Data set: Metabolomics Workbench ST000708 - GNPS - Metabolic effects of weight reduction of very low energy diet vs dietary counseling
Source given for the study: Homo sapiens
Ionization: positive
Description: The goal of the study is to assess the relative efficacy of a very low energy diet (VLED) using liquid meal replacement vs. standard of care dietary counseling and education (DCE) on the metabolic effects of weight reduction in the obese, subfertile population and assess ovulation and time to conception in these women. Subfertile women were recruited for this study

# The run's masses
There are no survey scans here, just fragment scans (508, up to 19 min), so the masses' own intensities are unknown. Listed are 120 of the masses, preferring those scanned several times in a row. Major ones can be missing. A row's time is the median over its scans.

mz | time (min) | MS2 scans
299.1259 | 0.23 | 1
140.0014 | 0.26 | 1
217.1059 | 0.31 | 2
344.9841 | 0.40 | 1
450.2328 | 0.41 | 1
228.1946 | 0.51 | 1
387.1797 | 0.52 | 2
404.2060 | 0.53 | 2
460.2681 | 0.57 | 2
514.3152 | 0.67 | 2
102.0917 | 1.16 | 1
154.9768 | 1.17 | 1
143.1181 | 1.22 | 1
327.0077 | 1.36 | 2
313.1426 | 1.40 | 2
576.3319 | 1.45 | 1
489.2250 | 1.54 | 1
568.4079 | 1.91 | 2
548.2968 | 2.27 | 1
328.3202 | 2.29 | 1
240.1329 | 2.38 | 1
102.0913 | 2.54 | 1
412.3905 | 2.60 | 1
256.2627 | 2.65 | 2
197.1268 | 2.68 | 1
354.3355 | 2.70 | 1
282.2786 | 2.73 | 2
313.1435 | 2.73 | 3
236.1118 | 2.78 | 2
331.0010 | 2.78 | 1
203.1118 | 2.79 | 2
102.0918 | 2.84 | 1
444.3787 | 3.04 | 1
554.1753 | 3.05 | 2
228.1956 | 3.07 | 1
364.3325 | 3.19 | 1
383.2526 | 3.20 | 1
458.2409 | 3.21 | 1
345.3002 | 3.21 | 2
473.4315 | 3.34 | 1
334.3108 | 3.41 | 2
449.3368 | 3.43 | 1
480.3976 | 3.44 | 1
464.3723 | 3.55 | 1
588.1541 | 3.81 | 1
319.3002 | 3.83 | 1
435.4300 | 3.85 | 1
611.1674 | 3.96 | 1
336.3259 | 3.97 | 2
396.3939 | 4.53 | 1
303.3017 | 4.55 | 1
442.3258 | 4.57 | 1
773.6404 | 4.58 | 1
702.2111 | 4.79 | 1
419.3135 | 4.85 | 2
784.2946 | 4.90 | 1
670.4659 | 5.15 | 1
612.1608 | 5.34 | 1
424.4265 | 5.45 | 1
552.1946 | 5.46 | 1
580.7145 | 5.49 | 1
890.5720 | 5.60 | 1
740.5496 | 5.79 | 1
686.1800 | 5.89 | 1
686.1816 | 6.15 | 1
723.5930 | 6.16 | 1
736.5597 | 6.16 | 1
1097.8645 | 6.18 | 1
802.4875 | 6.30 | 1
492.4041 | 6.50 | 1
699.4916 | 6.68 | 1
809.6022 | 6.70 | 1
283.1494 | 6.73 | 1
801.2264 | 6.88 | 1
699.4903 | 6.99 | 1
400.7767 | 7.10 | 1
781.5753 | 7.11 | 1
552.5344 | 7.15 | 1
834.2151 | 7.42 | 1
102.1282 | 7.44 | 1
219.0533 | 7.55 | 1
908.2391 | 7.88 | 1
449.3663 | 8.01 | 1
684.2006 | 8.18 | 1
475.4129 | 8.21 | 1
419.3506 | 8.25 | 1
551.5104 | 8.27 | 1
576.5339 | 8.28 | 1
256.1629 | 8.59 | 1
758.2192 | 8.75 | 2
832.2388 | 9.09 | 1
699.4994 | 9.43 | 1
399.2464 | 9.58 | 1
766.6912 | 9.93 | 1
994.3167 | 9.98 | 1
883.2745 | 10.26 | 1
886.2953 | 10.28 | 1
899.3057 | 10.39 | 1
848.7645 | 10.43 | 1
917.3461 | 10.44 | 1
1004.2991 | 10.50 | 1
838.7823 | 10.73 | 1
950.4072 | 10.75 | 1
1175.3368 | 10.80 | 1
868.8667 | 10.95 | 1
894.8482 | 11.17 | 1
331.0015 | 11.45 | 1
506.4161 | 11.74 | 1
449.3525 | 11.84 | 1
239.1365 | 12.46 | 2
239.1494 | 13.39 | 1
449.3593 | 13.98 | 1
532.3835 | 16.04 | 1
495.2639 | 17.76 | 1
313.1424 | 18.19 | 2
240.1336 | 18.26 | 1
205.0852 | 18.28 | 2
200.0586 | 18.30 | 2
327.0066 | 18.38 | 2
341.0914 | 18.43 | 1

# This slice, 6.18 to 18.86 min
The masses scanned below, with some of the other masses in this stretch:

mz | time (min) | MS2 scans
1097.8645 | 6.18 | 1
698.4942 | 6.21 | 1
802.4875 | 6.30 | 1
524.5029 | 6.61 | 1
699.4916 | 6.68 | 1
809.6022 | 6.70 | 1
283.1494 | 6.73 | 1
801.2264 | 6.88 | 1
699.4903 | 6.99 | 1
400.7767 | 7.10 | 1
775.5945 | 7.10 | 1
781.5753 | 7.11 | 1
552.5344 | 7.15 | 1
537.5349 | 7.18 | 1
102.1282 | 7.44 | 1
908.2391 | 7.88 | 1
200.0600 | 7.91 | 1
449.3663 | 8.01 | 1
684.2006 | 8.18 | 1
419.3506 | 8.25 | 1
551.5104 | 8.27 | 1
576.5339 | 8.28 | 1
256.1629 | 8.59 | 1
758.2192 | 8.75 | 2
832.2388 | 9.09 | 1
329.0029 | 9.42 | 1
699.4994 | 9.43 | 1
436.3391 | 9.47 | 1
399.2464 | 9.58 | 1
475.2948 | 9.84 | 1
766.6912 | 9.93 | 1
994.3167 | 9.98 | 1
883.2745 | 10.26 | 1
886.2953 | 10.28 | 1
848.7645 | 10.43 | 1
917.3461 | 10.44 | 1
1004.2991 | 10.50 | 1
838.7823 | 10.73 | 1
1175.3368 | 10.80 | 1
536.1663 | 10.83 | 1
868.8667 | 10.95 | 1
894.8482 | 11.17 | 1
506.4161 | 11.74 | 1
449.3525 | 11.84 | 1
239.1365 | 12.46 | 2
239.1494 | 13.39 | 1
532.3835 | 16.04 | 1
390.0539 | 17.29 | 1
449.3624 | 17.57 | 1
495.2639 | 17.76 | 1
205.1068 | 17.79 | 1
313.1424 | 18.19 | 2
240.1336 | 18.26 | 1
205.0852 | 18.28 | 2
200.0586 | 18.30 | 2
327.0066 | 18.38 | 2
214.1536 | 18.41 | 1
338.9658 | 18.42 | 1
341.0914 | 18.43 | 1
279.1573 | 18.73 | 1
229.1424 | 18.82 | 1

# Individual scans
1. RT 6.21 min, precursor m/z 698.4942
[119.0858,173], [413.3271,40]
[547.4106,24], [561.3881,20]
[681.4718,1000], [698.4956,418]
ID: Tentative composition C42H68NO7+. Estimated probability 0.58.
Candidates for C42H64O7 [M+NH4]+, with the chance of each:
- CCCCCCCCCCCCCCCCCC(=O)OCC(O)C1OC(c2ccc(C)c(C)c2)OC2COC(c3ccc(C)c(C)c3)OC21: 0.14
- something else: 0.86
Peaks:
- 119.0858 C9H11+
- 413.3271 C24H45O5+
- 681.4718 C42H65O7+
- 698.4956 C42H68NO7+ (precursor)

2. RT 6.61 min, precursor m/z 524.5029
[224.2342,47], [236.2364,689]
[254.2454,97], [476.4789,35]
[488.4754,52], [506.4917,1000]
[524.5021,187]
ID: Likely the lipid Cer 33:1;O2 (C33H65NO3, [M+H]+). Estimated probability 0.80.
Peaks:
- 236.2364 C16H30N+
- 506.4917 C33H64NO2+
- 524.5021 C33H66NO3+ (precursor)

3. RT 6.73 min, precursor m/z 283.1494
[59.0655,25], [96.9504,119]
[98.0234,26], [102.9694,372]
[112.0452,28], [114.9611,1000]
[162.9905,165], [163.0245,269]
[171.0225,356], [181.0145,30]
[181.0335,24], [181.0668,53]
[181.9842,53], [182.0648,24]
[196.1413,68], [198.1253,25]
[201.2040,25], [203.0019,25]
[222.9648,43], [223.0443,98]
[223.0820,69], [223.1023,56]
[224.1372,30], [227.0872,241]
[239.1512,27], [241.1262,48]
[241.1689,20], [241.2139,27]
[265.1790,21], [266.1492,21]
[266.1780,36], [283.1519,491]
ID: Tentative composition C12H28O3PS+. Estimated probability 0.63.
Peaks:
- 114.9611 H4O3PS+
- 227.0872 C8H20O3PS+
- 283.1519 C12H28O3PS+ (precursor)

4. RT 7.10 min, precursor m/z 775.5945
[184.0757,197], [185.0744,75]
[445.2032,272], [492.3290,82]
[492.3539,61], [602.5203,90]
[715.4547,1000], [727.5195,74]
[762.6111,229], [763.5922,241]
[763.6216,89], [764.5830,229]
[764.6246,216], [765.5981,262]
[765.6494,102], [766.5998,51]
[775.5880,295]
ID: Tentative composition C42H84N2O8P+. Much of the strong signal is not assigned to this ion.

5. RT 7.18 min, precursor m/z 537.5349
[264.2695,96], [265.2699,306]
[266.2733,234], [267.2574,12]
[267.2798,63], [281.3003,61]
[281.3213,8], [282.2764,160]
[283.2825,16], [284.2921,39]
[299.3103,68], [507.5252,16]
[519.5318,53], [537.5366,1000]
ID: Tentative composition C34H69N2O2+.

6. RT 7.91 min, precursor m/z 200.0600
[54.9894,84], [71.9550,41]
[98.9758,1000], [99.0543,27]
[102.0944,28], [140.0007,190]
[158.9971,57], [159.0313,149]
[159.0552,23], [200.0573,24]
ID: Reads as calcium adduct ion (CaC7H14NO3+). Estimated probability 0.58.

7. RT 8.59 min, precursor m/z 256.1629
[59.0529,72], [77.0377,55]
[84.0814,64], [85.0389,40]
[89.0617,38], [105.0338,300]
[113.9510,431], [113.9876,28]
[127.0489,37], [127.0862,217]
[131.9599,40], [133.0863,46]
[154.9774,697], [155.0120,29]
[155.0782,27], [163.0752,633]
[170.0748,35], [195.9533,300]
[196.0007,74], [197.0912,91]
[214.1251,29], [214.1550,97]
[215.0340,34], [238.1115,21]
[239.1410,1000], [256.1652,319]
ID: Low-mass fragments fit 84.0814 C5H10N+, 77.0377 C6H5+.

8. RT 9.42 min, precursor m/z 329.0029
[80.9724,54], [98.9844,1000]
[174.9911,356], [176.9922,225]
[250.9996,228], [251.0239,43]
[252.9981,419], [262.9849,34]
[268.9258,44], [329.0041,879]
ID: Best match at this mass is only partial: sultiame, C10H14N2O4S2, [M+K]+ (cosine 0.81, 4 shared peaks).

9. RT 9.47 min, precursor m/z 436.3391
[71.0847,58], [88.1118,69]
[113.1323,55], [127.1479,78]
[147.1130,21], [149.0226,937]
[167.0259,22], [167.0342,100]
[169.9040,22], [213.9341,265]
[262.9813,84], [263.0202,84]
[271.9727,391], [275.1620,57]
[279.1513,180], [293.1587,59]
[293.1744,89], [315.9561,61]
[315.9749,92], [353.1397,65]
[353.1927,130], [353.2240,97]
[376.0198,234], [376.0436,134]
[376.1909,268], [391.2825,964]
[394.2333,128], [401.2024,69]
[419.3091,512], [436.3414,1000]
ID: Precursor loses C2H7N to 391.2825. Low-mass fragments fit 127.1479 C9H19+, 113.1323 C8H17+, 88.1118 C5H14N+, 71.0847 C5H11+.

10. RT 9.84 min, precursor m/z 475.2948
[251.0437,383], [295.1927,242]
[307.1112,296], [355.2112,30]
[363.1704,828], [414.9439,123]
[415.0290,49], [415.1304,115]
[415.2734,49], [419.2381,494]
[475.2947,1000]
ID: Tentative composition C28H44O4P+. This spectrum alone may not be enough to confirm it.

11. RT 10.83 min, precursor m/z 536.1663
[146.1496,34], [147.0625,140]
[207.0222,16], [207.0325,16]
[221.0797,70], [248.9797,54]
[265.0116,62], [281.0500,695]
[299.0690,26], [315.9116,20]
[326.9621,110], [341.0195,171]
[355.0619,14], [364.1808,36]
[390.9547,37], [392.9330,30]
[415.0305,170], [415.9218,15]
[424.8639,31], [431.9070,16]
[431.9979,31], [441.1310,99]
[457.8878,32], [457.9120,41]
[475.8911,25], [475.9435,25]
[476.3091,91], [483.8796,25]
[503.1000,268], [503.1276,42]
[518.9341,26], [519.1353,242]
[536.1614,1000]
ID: Likely siloxane background ion. Estimated probability 0.95.

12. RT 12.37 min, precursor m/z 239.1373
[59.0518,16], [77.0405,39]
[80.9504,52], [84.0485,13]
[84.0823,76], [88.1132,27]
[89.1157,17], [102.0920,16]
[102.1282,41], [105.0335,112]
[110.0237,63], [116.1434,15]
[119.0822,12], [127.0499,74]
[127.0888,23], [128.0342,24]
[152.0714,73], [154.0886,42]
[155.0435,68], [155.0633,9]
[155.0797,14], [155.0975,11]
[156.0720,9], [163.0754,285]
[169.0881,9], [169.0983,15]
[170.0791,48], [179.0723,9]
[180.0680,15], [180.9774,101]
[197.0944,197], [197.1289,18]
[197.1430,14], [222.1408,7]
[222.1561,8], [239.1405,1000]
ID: Low-mass fragments fit 128.0342 C5H6NO3+, 127.0499 C5H7N2O2+, 116.1434 C7H18N+, 110.0237 C5H4NO2+, 102.1282 C6H16N+, 102.0920 C5H12NO+.

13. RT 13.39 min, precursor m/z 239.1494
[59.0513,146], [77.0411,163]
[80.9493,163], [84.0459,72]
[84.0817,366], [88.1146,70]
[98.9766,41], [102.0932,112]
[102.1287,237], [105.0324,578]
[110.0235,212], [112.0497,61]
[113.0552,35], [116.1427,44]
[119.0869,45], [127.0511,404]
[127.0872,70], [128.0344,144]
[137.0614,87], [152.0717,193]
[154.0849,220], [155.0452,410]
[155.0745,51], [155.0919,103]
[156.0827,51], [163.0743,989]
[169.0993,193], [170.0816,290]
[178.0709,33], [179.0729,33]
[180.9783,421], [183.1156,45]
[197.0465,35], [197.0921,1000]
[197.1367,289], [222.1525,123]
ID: Low-mass fragments fit 155.0919 C6H11N4O+, 127.0872 C6H11N2O+, 112.0497 C4H6N3O+, 110.0235 C5H4NO2+, 102.1287 C6H16N+, 84.0817 C5H10N+. Possible markers: 84.0817 (lysine or pipecolate immonium).

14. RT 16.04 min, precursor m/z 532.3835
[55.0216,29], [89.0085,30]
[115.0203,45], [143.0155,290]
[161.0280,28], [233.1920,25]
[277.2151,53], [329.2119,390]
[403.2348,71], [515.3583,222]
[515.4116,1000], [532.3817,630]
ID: Tentative composition C28H54NO8+. Much of the strong signal is not assigned to this ion.

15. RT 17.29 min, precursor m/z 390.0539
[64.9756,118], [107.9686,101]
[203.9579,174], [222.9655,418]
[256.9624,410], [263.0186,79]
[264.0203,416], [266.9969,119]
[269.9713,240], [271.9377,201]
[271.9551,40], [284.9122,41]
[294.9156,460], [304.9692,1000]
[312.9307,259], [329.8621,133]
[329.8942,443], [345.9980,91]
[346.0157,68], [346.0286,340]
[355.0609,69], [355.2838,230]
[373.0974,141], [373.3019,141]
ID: Likely inorganic or metal-containing ion. Estimated probability 0.65.

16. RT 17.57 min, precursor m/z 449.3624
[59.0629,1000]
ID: Tentative composition C26H50NaO4+. Another ion of the same compound would help confirm this.

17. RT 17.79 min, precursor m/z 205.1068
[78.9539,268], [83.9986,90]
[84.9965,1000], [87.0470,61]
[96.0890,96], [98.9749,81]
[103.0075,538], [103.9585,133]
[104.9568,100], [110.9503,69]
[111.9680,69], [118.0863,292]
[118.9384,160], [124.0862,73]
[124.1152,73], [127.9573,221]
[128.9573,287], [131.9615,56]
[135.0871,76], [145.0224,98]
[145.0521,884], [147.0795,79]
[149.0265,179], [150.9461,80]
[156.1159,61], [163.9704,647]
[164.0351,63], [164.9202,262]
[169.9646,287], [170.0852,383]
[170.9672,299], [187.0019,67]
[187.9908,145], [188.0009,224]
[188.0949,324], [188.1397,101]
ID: Low-mass fragments fit 124.0862 C6H10N3+.

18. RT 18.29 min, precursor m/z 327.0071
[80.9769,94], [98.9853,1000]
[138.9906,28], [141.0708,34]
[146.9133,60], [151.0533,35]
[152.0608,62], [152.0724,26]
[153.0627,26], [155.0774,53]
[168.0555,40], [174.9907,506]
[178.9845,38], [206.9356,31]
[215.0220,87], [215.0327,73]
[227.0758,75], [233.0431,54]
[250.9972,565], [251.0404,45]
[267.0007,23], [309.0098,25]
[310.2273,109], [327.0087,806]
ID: Ion formula C9H19Cl3O4P+; adduct and structure open. A better scan would help confirm this.

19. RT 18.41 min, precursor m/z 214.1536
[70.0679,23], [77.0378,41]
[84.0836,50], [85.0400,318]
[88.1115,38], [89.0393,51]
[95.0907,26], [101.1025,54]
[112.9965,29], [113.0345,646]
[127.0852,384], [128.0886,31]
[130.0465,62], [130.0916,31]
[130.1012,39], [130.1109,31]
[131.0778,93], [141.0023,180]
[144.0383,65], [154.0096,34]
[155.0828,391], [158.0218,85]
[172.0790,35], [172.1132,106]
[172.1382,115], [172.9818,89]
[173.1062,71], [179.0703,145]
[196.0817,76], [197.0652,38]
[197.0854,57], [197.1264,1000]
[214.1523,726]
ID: Precursor loses NH3 to 197.1264. Low-mass fragments fit 113.0345 C4H5N2O2+, 85.0400 C3H5N2O+.

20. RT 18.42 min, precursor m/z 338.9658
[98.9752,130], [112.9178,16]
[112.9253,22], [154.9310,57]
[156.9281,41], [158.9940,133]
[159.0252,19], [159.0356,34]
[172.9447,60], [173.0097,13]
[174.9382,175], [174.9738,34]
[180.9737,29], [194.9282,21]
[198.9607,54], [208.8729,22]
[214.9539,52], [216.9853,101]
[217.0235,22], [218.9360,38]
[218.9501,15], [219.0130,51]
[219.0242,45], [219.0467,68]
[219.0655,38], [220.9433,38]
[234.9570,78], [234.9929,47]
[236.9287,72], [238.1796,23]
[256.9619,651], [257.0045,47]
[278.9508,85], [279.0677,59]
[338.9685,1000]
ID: Likely inorganic or metal-containing ion. Estimated probability 0.80.

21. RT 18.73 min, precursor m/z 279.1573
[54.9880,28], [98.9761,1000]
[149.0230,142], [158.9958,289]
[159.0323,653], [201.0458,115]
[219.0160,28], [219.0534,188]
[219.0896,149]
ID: Reads as calcium adduct ion (CaC10H27N2O4+). Estimated probability 0.73.

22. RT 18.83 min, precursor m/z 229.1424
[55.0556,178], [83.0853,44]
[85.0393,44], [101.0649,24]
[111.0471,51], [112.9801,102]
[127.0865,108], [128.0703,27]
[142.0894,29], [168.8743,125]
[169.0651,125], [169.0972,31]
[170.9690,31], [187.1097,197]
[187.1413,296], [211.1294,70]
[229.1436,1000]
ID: Tentative composition C12H21O4+. This spectrum alone may not be enough to confirm it.

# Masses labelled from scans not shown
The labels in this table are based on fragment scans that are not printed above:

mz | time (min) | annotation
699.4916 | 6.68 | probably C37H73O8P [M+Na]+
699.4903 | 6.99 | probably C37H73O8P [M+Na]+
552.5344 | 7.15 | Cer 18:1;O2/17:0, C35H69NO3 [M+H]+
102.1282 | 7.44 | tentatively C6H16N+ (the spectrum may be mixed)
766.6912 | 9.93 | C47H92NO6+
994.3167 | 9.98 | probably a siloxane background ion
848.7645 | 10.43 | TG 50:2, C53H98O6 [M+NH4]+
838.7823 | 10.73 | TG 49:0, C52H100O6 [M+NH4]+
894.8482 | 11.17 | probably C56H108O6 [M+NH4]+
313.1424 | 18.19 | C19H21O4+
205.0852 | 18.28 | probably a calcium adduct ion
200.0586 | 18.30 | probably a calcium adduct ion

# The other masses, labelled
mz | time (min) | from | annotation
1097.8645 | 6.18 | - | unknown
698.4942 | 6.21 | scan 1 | tentatively C42H68NO7+
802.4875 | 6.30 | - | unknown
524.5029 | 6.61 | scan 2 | likely Cer 33:1;O2, C33H65NO3 [M+H]+
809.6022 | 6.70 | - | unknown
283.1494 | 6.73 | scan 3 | tentatively C12H28O3PS+
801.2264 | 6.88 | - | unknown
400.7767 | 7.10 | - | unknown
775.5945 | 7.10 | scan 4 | tentatively C42H84N2O8P+ (the spectrum may be mixed)
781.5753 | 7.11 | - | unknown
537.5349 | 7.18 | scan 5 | tentatively C34H69N2O2+
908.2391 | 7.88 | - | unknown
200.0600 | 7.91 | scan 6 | probably a calcium adduct ion
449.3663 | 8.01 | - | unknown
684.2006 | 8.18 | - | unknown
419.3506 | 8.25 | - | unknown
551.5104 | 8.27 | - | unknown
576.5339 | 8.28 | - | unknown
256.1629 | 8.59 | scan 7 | unknown
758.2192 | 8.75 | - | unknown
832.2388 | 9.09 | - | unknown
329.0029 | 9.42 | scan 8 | unknown
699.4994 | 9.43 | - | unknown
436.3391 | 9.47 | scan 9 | unknown
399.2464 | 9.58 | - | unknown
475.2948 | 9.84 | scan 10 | tentatively C28H44O4P+
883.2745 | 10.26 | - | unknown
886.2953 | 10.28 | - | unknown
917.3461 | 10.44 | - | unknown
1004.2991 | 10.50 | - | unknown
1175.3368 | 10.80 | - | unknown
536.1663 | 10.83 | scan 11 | probably a siloxane background ion
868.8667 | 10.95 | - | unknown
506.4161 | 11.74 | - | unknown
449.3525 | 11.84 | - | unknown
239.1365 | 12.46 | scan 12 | unknown
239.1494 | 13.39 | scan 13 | unknown
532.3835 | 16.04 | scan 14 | tentatively C28H54NO8+ (the spectrum may be mixed)
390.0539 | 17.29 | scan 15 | probably an inorganic or metal-containing ion
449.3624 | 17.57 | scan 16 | tentatively C26H50NaO4+
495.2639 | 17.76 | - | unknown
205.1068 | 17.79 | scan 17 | unknown
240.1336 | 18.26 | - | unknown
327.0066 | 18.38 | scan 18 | probably C9H19Cl3O4P+
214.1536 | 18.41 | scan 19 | unknown
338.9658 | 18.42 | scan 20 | probably an inorganic or metal-containing ion
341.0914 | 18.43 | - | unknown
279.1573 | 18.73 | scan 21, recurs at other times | probably a calcium adduct ion (perhaps background, or a peak's tail)
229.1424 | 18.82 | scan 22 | tentatively C12H21O4+